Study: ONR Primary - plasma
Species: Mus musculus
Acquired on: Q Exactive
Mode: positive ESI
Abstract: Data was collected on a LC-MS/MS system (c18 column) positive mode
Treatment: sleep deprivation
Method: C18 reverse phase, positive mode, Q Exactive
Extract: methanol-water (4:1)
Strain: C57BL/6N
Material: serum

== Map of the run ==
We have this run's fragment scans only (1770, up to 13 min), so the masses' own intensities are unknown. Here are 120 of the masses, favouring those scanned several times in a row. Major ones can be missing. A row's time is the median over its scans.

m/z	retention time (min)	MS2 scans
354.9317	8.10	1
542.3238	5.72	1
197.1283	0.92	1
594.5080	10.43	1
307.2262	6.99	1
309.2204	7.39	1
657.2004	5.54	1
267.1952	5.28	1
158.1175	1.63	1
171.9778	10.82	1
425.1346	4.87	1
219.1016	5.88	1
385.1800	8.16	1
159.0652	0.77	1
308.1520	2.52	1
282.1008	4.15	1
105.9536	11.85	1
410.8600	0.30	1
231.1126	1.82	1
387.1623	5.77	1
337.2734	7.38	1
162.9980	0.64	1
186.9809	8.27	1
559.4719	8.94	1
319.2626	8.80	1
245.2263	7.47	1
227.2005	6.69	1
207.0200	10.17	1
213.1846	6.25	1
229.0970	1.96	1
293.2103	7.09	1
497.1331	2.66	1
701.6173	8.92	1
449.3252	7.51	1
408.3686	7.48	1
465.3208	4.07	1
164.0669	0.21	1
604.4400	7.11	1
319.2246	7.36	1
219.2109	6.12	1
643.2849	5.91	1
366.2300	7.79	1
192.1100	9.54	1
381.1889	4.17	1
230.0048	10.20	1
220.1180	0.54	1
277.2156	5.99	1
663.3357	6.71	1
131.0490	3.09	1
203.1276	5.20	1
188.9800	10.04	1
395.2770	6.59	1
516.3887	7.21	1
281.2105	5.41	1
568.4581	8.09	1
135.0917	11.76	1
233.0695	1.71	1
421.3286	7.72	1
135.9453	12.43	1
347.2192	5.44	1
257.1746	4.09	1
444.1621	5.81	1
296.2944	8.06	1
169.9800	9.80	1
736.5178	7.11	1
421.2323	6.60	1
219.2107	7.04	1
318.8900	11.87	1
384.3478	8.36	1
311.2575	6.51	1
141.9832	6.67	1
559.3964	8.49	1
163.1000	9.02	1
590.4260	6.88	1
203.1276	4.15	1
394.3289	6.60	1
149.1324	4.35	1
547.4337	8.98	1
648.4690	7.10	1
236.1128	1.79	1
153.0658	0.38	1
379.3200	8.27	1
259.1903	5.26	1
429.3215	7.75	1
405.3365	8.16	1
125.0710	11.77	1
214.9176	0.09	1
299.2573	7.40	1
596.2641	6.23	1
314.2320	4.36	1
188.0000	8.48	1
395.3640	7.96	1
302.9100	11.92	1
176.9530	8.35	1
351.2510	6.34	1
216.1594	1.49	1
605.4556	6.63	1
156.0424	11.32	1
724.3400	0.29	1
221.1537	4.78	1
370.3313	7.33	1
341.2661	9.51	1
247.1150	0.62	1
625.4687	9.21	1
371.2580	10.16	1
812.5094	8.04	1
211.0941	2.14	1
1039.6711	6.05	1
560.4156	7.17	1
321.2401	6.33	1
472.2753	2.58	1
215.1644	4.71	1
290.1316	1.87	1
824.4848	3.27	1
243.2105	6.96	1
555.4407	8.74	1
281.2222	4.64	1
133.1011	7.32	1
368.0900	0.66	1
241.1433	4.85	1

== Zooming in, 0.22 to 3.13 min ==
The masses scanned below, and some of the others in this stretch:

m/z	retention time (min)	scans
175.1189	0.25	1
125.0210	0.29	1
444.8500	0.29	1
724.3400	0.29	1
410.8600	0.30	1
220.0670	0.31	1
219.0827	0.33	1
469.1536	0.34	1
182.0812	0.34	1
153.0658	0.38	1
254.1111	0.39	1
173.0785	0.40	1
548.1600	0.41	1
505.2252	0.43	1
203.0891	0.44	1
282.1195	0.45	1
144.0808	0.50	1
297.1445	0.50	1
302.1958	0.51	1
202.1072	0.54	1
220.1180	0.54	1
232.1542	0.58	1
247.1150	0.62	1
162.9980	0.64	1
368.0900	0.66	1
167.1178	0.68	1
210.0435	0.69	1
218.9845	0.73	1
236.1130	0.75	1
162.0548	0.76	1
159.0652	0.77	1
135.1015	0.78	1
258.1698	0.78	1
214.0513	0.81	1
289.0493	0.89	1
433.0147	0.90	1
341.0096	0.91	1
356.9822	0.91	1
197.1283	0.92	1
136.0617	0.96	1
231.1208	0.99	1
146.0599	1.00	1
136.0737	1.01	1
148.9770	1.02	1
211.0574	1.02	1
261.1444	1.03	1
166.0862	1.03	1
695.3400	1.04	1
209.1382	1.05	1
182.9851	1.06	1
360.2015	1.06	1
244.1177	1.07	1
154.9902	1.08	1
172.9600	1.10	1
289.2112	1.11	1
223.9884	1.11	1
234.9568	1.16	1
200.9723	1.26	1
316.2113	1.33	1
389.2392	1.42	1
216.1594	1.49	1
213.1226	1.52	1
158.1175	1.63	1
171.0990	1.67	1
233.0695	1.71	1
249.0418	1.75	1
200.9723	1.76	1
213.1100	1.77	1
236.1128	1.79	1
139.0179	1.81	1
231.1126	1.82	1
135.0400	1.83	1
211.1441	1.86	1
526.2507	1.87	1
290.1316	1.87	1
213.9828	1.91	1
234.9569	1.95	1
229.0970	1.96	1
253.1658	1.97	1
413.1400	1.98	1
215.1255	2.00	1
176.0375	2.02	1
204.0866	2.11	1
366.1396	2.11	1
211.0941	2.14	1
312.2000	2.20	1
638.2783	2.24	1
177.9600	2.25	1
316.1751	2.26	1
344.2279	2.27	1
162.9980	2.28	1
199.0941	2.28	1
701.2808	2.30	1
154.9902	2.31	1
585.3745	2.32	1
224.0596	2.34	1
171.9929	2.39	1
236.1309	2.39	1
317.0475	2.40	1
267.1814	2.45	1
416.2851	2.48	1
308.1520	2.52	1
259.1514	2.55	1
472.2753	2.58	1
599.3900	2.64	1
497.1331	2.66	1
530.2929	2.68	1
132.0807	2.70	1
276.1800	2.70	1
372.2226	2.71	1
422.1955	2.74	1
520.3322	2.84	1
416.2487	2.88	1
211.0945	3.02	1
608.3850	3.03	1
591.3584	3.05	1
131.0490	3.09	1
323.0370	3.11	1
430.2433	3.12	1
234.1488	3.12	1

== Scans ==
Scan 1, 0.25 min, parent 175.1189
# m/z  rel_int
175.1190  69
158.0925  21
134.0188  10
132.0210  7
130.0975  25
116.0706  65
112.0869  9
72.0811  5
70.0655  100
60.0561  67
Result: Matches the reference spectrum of Arginine. Formula C6H14N4O2, ion [M+H]+, structure N=C(N)NCCCC(N)C(=O)O.
Peak assignments: 175.1190 precursor; 158.0925 C6H12N3O2+ (loss of NH3); 130.0975 C5H12N3O+ (loss of CH3NO); 116.0706 C5H10NO2+ (piece *CCCC(N)C(=O)O); 112.0869 C5H10N3+ (loss of CH5NO2); 72.0811 C4H10N+; 70.0655 C4H8N+

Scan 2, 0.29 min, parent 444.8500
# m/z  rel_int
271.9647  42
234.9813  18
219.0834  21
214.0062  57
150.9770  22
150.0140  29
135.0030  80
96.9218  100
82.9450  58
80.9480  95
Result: Likely inorganic or metal-containing ion.

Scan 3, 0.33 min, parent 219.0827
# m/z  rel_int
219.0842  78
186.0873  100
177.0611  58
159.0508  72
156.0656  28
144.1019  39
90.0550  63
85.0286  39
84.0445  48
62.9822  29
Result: Elutes with scan 1, and together they fit one molecule, C6H14N4O2, as [M+H]+ there and [M+2Na-H]+ here. Going by this scan only: No formula scored well. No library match.

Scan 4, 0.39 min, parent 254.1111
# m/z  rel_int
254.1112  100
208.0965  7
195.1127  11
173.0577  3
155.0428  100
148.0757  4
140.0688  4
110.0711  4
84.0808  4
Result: Ion C9H17N3NaO4+, likely [M+Na]+ of C9H17N3O4; structure open. Likely class: Carboxylic acids and derivatives.
Structure candidates for C9H17N3O4 [M+Na]+, most likely first: 0.08 Gly-Gly-Val, CC(C)C(NC(=O)CNC(=O)CN)C(=O)O; 0.03 Asn-Val, CC(C)C(NC(=O)C(N)CC(N)=O)C(=O)O; 0.89 other
Peak assignments: 254.1112 precursor; 155.0428 C4H8N2NaO3+ (loss of C5H9NO); 110.0711 C5H8N3+

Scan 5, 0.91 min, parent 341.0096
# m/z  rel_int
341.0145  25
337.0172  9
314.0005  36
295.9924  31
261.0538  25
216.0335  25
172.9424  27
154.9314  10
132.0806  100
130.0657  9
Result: Precursor loses SO3 to 261.0538. By mass alone: 132.0806 C9H10N+, 130.0657 C9H8N+. No formula scored well. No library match.

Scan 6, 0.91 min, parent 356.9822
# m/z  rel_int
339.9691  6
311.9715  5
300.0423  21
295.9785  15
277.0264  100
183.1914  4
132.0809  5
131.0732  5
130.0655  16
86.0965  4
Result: Precursor loses SO3 to 277.0264. By mass alone: 132.0809 C9H10N+, 130.0655 C9H8N+. Possible markers: 130.0655 (indole methylene). No formula scored well. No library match.

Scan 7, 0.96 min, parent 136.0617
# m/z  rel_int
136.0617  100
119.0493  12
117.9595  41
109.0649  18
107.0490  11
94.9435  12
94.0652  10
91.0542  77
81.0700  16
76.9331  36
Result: Best ion formula, uncertain: C5H6N5+. The call may need more than this one scan.

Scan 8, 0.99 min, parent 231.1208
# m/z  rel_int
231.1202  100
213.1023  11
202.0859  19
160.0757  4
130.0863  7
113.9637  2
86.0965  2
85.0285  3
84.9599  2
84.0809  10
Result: By mass alone: 86.0965 C5H12N+, 85.0285 C4H5O2+, 84.0809 C5H10N+. Possible markers: 84.0809 (lysine or pipecolate immonium). No formula scored well. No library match.

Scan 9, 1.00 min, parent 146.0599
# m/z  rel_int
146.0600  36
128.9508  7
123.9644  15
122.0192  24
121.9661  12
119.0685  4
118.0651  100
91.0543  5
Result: The ion is C9H8NO+. Likely class: Indoles and derivatives.
Peak assignments: 146.0600 precursor; 118.0651 C8H8N+ (loss of CO); 91.0543 C7H7+ (loss of C2HNO)

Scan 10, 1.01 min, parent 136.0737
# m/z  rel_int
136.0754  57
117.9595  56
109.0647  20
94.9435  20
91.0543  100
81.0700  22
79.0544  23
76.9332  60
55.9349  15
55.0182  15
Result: By mass alone: 109.0647 C7H9O+, 81.0700 C6H9+, 55.0182 C3H3O+. No formula scored well. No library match.

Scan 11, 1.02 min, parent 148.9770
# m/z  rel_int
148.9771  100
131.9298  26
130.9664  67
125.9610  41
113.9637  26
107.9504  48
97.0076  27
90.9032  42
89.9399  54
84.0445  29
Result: Likely inorganic or metal-containing ion.

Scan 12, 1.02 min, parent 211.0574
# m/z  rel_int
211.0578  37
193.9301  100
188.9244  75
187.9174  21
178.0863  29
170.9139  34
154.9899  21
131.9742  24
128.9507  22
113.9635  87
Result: No formula scored well. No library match.

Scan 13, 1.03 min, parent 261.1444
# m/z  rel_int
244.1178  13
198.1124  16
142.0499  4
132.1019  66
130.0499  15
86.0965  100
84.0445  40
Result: C11H20N2O5, seen as [M+H]+. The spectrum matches gamma-Glutamylleucine, CC(C)CC(N=C(O)CCC(N)C(=O)O)C(=O)O (MSI level 2). Isomers are not excluded. Compound class: Organic acids and derivatives > Carboxylic acids and derivatives.
Peak assignments: 244.1178 C11H18NO5+ (loss of NH3); 198.1124 C10H16NO3+ (loss of CH5NO2); 142.0499 C6H8NO3+; 132.1019 C6H14NO2+; 130.0499 C5H8NO3+; 86.0965 C5H12N+; 84.0445 C4H6NO+

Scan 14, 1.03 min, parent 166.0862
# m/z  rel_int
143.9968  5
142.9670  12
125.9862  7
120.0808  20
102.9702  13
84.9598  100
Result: The ion is C9H12NO2+. Some main peaks are unassigned, so the spectrum may be mixed.

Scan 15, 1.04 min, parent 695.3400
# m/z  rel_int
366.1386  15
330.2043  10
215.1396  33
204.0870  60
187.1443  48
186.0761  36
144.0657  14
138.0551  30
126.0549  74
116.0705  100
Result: By mass alone: 144.0657 C6H10NO3+, 138.0551 C7H8NO2+, 126.0549 C6H8NO2+, 116.0705 C5H10NO2+. No formula scored well. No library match.

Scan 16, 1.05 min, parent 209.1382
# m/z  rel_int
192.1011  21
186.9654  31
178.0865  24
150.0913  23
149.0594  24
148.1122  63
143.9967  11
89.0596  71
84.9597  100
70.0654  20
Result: By mass alone: 150.0913 C9H12NO+, 89.0596 C4H9O2+, 70.0654 C4H8N+. Possible markers: 89.0596 (polyethylene glycol unit), 70.0654 (proline immonium). No formula scored well. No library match.

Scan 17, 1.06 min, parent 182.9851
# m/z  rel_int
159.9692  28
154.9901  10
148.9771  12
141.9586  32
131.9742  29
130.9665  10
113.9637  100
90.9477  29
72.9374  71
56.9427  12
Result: Likely inorganic or metal-containing ion.

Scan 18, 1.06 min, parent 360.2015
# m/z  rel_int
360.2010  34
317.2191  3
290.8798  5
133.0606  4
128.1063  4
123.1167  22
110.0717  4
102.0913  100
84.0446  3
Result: Ion C17H30NO7+, likely [M+H]+ of C17H29NO7; structure open.
Structure candidates for C17H29NO7 [M+H]+, most likely first: 0.13 CC1(C)CC(OC(=O)CC(CC(=O)O)C(=O)O)CC(C)(C)N1CCO (in silico); 0.87 other
Peak assignments: 360.2010 precursor; 123.1167 C9H15+; 102.0913 C5H12NO+

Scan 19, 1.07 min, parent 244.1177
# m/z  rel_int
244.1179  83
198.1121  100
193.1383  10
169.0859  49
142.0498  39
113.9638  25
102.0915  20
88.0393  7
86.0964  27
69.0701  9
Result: Comes out with scan 13, and together they fit one molecule, C11H20N2O5, as [M+H]+ there and [M+H-NH3]+ here. The ion is then C11H18NO5+.
Structure candidates for C11H17NO5 [M+H]+, most likely first: 0.18 CC(C)CC(NC(=O)C1=COCCO1)C(=O)O; 0.17 CCC(C)C(NC(=O)C1=COCCO1)C(=O)O; 0.07 CC(C)CC(C(=O)O)N1CC(C(=O)O)CC1=O; 0.58 other
Peak assignments: 244.1179 precursor; 198.1121 C10H16NO3+ (loss of CH2O2); 169.0859 C9H13O3+ (loss of C2H5NO2); 142.0498 C6H8NO3+; 102.0915 C5H12NO+; 88.0393 C3H6NO2+; 86.0964 C5H12N+; 69.0701 C5H9+

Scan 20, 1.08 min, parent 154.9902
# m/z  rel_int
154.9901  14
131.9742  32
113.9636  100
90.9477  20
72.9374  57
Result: Likely inorganic or metal-containing ion.

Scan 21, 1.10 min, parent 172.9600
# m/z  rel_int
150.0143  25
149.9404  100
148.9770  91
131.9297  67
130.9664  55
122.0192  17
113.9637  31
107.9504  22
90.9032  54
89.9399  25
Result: Likely inorganic or metal-containing ion.

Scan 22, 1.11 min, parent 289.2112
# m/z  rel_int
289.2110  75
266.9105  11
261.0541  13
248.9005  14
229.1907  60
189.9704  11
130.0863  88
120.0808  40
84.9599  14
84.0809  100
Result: Precursor loses C2H4O2 to 229.1907. By mass alone: 130.0863 C6H12NO2+, 84.0809 C5H10N+. Possible markers: 84.0809 (lysine or pipecolate immonium). Ranked ion formulas (unconfirmed): C14H29N2O4+ 0.23. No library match.

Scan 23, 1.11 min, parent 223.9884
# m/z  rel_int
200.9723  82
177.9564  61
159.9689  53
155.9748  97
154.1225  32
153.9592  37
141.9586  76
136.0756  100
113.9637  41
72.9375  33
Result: Reads as iron adduct ion (FeC7H8N2O3+).

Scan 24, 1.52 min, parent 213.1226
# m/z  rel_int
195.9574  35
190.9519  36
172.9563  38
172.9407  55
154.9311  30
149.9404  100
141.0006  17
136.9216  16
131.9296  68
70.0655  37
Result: By mass alone: 70.0655 C4H8N+. Possible markers: 70.0655 (proline immonium). No formula scored well. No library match.

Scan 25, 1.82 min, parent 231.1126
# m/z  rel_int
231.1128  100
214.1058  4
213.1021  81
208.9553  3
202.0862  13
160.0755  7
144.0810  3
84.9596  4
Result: Ion C13H15N2O2+, likely [M+H]+ of C13H14N2O2; structure open.
Peak assignments: 231.1128 precursor; 213.1021 C13H13N2O+ (loss of H2O); 202.0862 C12H12NO2+ (loss of CH3N); 160.0755 C10H10NO+ (loss of C3H5NO)

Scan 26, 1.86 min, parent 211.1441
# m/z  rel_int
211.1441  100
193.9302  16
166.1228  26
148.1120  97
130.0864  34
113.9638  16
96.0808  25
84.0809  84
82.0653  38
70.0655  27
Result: The ion is C11H19N2O2+. Likely class: Carboxylic acids and derivatives.
Peak assignments: 211.1441 precursor; 166.1228 C10H16NO+ (loss of CH3NO); 148.1120 C10H14N+ (loss of CH5NO2); 130.0864 C6H12NO2+ (loss of C5H7N); 96.0808 C6H10N+; 84.0809 C5H10N+; 82.0653 C5H8N+; 70.0655 C4H8N+

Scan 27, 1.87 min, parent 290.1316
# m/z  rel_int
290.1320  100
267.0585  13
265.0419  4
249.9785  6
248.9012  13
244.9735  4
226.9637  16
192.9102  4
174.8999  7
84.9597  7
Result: No formula scored well. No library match.

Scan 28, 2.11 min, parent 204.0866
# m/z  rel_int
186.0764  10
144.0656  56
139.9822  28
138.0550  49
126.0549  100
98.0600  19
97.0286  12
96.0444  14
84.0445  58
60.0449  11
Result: The ion is C8H14NO5+. Likely class: Organooxygen compounds.
Peak assignments: 186.0764 C8H12NO4+ (loss of H2O); 144.0656 C6H10NO3+ (loss of C2H4O2); 138.0550 C7H8NO2+; 126.0549 C6H8NO2+ (loss of C2H6O3); 98.0600 C5H8NO+; 97.0286 C5H5O2+; 96.0444 C5H6NO+; 84.0445 C4H6NO+; 60.0449 C2H6NO+

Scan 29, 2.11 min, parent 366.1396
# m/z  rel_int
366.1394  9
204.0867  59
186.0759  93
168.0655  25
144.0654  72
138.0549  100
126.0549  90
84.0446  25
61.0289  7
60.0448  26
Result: The ion is C14H24NO10+.
Peak assignments: 366.1394 precursor; 204.0867 C8H14NO5+; 186.0759 C8H12NO4+; 168.0655 C8H10NO3+; 144.0654 C6H10NO3+; 138.0549 C7H8NO2+; 126.0549 C6H8NO2+; 84.0446 C4H6NO+; 61.0289 C2H5O2+; 60.0448 C2H6NO+

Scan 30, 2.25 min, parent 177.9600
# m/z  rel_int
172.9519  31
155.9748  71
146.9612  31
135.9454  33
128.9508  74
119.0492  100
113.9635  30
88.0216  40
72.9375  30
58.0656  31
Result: Likely inorganic or metal-containing ion.

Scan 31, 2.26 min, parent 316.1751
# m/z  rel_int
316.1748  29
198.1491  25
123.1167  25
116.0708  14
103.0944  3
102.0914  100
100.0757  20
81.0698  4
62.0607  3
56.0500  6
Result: The ion is C15H26NO6+.
Peak assignments: 316.1748 precursor; 198.1491 C11H20NO2+; 123.1167 C9H15+; 116.0708 C5H10NO2+; 102.0914 C5H12NO+; 100.0757 C5H10NO+; 81.0698 C6H9+; 56.0500 C3H6N+

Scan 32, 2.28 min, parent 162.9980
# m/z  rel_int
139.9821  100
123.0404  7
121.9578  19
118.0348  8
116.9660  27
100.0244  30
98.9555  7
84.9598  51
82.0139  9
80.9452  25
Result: Likely inorganic or metal-containing ion.

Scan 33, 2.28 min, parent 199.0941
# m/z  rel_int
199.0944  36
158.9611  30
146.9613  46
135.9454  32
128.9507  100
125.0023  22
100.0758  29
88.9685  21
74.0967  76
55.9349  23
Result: No formula scored well. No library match.

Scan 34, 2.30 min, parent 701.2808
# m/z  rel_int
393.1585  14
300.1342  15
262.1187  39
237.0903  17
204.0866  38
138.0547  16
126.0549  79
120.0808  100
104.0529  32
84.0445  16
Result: By mass alone: 138.0547 C7H8NO2+, 126.0549 C6H8NO2+, 120.0808 C8H10N+, 84.0445 C4H6NO+. Possible markers: 120.0808 (phenylalanine immonium), 84.0445 (glutamate or glutamine fragment). Ranked ion formulas (unconfirmed): C37H41N4O10+ 0.12. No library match.

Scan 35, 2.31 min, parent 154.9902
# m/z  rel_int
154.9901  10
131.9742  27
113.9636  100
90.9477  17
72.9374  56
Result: Likely inorganic or metal-containing ion.

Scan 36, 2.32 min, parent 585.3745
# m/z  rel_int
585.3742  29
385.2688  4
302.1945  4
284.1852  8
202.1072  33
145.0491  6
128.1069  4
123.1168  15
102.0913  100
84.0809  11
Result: Best ion formula, uncertain: C30H53N2O9+.
Structure candidates for C30H52N2O9 [M+H]+, most likely first: 0.10 CC1(C)CC(OC(=O)CCC(=O)OC2CC(C)(C)N(CCOC(=O)CCC(=O)O)C(C)(C)C2)CC(C)(C)N1CCO (in silico); 0.90 other
Peak assignments: 585.3742 precursor; 284.1852 C15H26NO4+; 202.1072 C9H16NO4+; 145.0491 C6H9O4+; 123.1168 C9H15+; 102.0913 C5H12NO+; 84.0809 C5H10N+

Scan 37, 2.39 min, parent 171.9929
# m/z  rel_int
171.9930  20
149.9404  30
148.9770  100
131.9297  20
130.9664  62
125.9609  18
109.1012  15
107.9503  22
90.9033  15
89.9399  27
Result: Likely inorganic or metal-containing ion.

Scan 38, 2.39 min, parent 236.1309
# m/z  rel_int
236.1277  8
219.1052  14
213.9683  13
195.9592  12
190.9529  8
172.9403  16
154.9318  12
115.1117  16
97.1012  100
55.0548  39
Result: Best ion formula, uncertain: C10H22NO3S+. The call may need more than this one scan.
Peak assignments: 219.1052 C10H19O3S+ (loss of NH3); 115.1117 C7H15O+; 97.1012 C7H13+; 55.0548 C4H7+

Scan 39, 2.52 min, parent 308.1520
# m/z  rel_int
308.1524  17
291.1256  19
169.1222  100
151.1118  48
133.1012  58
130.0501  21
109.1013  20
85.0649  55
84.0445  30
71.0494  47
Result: The ion is C13H26NO5S+. Likely class: Carboxylic acids and derivatives.
Peak assignments: 308.1524 precursor; 291.1256 C13H23O5S+ (loss of NH3); 169.1222 C10H17O2+; 151.1118 C10H15O+; 133.1012 C10H13+; 130.0501 C5H8NO3+; 109.1013 C8H13+; 85.0649 C5H9O+; 84.0445 C4H6NO+; 71.0494 C4H7O+

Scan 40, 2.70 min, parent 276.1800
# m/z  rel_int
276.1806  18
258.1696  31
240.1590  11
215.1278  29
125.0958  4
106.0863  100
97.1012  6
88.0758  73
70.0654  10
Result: Ion C13H26NO5+, likely [M+H]+ of C13H25NO5; structure open.
Structure candidates for C13H25NO5 [M+H]+, most likely first: 0.19 O=C(O)CCCCCCCC(=O)OCCNCCO (in silico); 0.05 O=C(O)CCCCCCCC(=O)N(CCO)CCO (in silico); 0.76 other
Peak assignments: 276.1806 precursor; 258.1696 C13H24NO4+ (loss of H2O); 240.1590 C13H22NO3+ (loss of 2 H2O); 215.1278 C11H19O4+ (loss of C2H7NO); 125.0958 C8H13O+; 106.0863 C4H12NO2+; 97.1012 C7H13+; 88.0758 C4H10NO+; 70.0654 C4H8N+

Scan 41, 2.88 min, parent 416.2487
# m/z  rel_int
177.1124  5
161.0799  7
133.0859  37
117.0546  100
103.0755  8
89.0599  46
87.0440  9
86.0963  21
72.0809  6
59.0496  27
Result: The ion is C17H38NO10+.
Peak assignments: 177.1124 C8H17O4+; 161.0799 C7H13O4+; 133.0859 C6H13O3+; 117.0546 C5H9O3+; 103.0755 C5H11O2+; 89.0599 C4H9O2+; 87.0440 C4H7O2+; 59.0496 C3H7O+

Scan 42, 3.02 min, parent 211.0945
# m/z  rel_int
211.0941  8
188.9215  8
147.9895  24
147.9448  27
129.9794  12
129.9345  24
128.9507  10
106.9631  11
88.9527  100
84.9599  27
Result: No formula scored well. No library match.

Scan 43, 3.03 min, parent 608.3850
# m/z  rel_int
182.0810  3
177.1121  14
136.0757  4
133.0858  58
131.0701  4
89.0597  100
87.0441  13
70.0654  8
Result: The ion is C26H58NO14+.
Peak assignments: 177.1121 C8H17O4+; 133.0858 C6H13O3+; 89.0597 C4H9O2+; 87.0441 C4H7O2+

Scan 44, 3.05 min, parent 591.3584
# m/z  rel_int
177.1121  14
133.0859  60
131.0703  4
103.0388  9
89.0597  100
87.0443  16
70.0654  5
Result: [M+H]+ of C26H54O14. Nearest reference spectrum HO-PEG13-OH, OCCOCCOCCOCCOCCOCCOCCOCCOCCOCCOCCOCCOCCO; the fit is partial, so an isomer is as likely.
Peak assignments: 177.1121 C8H17O4+; 133.0859 C6H13O3+; 131.0703 C6H11O3+; 89.0597 C4H9O2+; 87.0443 C4H7O2+

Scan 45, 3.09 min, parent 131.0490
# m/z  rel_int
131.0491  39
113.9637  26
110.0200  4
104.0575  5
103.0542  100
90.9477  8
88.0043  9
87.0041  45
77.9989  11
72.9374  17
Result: The ion is C9H7O+.
Structure candidates, most likely first: 0.22 Cinnamic acid, O=C(O)C=Cc1ccccc1 as [M+H-H2O]+; 0.04 Indenone, O=C1C=Cc2ccccc21 as [M+H]+; 0.74 other
Peak assignments: 131.0491 precursor; 103.0542 C8H7+ (loss of CO)

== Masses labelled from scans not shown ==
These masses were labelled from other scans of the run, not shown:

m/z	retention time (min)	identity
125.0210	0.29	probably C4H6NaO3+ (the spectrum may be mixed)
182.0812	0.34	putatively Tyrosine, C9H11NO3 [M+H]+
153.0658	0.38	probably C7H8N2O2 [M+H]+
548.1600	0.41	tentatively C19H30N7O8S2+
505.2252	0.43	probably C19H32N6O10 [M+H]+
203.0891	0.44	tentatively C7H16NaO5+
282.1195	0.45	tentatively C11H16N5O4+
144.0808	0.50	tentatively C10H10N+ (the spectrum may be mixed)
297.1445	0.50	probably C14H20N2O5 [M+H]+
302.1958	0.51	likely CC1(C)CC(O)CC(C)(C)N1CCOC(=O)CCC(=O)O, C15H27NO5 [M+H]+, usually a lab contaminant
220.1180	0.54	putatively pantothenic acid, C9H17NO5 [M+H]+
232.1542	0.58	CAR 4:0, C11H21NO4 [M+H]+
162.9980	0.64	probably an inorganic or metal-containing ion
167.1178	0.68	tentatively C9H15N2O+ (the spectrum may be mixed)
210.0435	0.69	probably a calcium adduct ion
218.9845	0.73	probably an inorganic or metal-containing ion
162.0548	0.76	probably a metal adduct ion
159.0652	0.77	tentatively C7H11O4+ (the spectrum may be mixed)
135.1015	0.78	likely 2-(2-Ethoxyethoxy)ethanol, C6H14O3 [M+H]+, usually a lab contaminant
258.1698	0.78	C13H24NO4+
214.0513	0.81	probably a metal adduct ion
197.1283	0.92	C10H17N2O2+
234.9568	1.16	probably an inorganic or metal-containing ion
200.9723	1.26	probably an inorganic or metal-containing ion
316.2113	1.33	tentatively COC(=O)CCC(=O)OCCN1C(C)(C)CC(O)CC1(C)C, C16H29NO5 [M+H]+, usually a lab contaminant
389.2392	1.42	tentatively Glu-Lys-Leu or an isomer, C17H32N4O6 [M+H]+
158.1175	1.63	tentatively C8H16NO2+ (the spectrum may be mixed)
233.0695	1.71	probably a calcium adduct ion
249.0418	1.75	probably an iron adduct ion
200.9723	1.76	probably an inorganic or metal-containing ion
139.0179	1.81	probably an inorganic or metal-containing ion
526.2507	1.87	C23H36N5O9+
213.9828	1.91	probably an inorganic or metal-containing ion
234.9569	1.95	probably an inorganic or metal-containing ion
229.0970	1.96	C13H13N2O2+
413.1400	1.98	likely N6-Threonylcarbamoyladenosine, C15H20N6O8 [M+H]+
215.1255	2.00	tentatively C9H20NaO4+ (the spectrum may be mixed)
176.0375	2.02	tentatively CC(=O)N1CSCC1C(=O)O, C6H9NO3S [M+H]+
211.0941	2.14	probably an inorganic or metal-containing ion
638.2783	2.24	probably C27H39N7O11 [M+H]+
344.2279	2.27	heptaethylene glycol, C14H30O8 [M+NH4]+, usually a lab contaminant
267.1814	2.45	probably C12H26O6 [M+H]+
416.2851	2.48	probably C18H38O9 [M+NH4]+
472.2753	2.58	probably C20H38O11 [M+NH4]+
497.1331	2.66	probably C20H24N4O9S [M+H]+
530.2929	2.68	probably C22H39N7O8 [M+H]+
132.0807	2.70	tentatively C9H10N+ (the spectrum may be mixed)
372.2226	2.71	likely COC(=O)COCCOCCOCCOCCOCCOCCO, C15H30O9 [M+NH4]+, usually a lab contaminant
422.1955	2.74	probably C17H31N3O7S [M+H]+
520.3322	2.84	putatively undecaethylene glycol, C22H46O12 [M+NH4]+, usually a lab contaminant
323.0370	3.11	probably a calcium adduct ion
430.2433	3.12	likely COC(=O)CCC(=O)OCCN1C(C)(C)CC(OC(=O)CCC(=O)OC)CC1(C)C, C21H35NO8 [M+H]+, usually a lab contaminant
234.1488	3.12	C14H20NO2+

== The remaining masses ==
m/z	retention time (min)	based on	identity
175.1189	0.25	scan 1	putatively Arginine, C6H14N4O2 [M+H]+
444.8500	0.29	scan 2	probably an inorganic or metal-containing ion
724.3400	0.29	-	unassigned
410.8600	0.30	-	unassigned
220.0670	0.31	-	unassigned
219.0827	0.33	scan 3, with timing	probably [M+2Na-H]+ of the molecule that gives 175.1189 (putatively Arginine)
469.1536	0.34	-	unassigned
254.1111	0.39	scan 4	probably C9H17N3O4 [M+Na]+
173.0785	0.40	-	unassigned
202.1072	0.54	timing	probably [M+H-H2O]+ of the molecule that gives 220.1180 (putatively pantothenic acid)
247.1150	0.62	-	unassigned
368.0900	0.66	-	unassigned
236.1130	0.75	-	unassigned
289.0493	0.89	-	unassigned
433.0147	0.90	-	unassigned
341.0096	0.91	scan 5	unassigned
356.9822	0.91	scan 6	unassigned
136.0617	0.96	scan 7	tentatively C5H6N5+
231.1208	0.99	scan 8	unassigned
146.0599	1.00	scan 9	C9H8NO+
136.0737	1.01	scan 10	unassigned
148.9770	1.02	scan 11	probably an inorganic or metal-containing ion
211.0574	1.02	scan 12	unassigned
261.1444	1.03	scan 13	putatively gamma-Glutamylleucine or an isomer, C11H20N2O5 [M+H]+
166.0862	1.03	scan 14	probably C9H12NO2+ (the spectrum may be mixed)
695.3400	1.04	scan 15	unassigned
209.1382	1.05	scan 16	unassigned
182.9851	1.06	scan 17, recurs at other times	probably an inorganic or metal-containing ion (perhaps background, or a peak's tail)
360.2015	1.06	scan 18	probably C17H29NO7 [M+H]+
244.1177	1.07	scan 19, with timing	probably [M+H-NH3]+ of the molecule that gives 261.1444 (putatively gamma-Glutamylleucine or an isomer)
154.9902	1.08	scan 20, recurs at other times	probably an inorganic or metal-containing ion (perhaps background, or a peak's tail)
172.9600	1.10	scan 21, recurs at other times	probably an inorganic or metal-containing ion (perhaps background, or a peak's tail)
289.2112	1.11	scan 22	unassigned
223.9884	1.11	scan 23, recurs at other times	probably an iron adduct ion (perhaps background, or a peak's tail)
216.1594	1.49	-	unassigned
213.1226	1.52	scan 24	unassigned
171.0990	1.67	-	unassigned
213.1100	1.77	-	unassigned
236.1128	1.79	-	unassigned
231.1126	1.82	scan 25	probably C13H14N2O2 [M+H]+
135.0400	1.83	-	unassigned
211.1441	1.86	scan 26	C11H19N2O2+
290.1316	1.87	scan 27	unassigned
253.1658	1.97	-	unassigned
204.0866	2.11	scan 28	C8H14NO5+
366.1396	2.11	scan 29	C14H24NO10+
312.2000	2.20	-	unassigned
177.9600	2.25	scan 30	probably an inorganic or metal-containing ion
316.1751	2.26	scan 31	C15H26NO6+
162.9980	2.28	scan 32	probably an inorganic or metal-containing ion
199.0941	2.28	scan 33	unassigned
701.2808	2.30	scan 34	unassigned
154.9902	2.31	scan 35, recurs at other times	probably an inorganic or metal-containing ion (perhaps background, or a peak's tail)
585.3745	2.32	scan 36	tentatively C30H53N2O9+
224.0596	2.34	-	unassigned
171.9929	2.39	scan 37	probably an inorganic or metal-containing ion
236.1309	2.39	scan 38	tentatively C10H22NO3S+
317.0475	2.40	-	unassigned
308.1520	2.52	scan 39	C13H26NO5S+
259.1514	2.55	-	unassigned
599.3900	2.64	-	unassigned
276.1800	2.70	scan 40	probably C13H25NO5 [M+H]+
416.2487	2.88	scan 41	C17H38NO10+
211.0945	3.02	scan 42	unassigned
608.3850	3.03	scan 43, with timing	probably [M+NH4]+ of the molecule that gives 591.3584 (tentatively HO-PEG13-OH or an isomer), usually a lab contaminant
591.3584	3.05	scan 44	tentatively HO-PEG13-OH or an isomer, C26H54O14 [M+H]+, usually a lab contaminant
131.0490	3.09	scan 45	C9H7O+

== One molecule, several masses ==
- At 0.25 min, 2 masses probably come from one molecule, putatively Arginine (C6H14N4O2): 175.1189 [M+H]+ and 219.0827 [M+2Na-H]+.
- At 0.54 min, 2 masses probably come from one molecule, putatively pantothenic acid (C9H17NO5): 220.1180 [M+H]+ and 202.1072 [M+H-H2O]+.
- At 1.03 min, 2 masses probably come from one molecule, putatively gamma-Glutamylleucine or an isomer (C11H20N2O5): 261.1444 [M+H]+ and 244.1177 [M+H-NH3]+.
- At 3.05 min, 2 masses probably come from one molecule, tentatively HO-PEG13-OH or an isomer (C26H54O14), usually a lab contaminant: 591.3584 [M+H]+ and 608.3850 [M+NH4]+.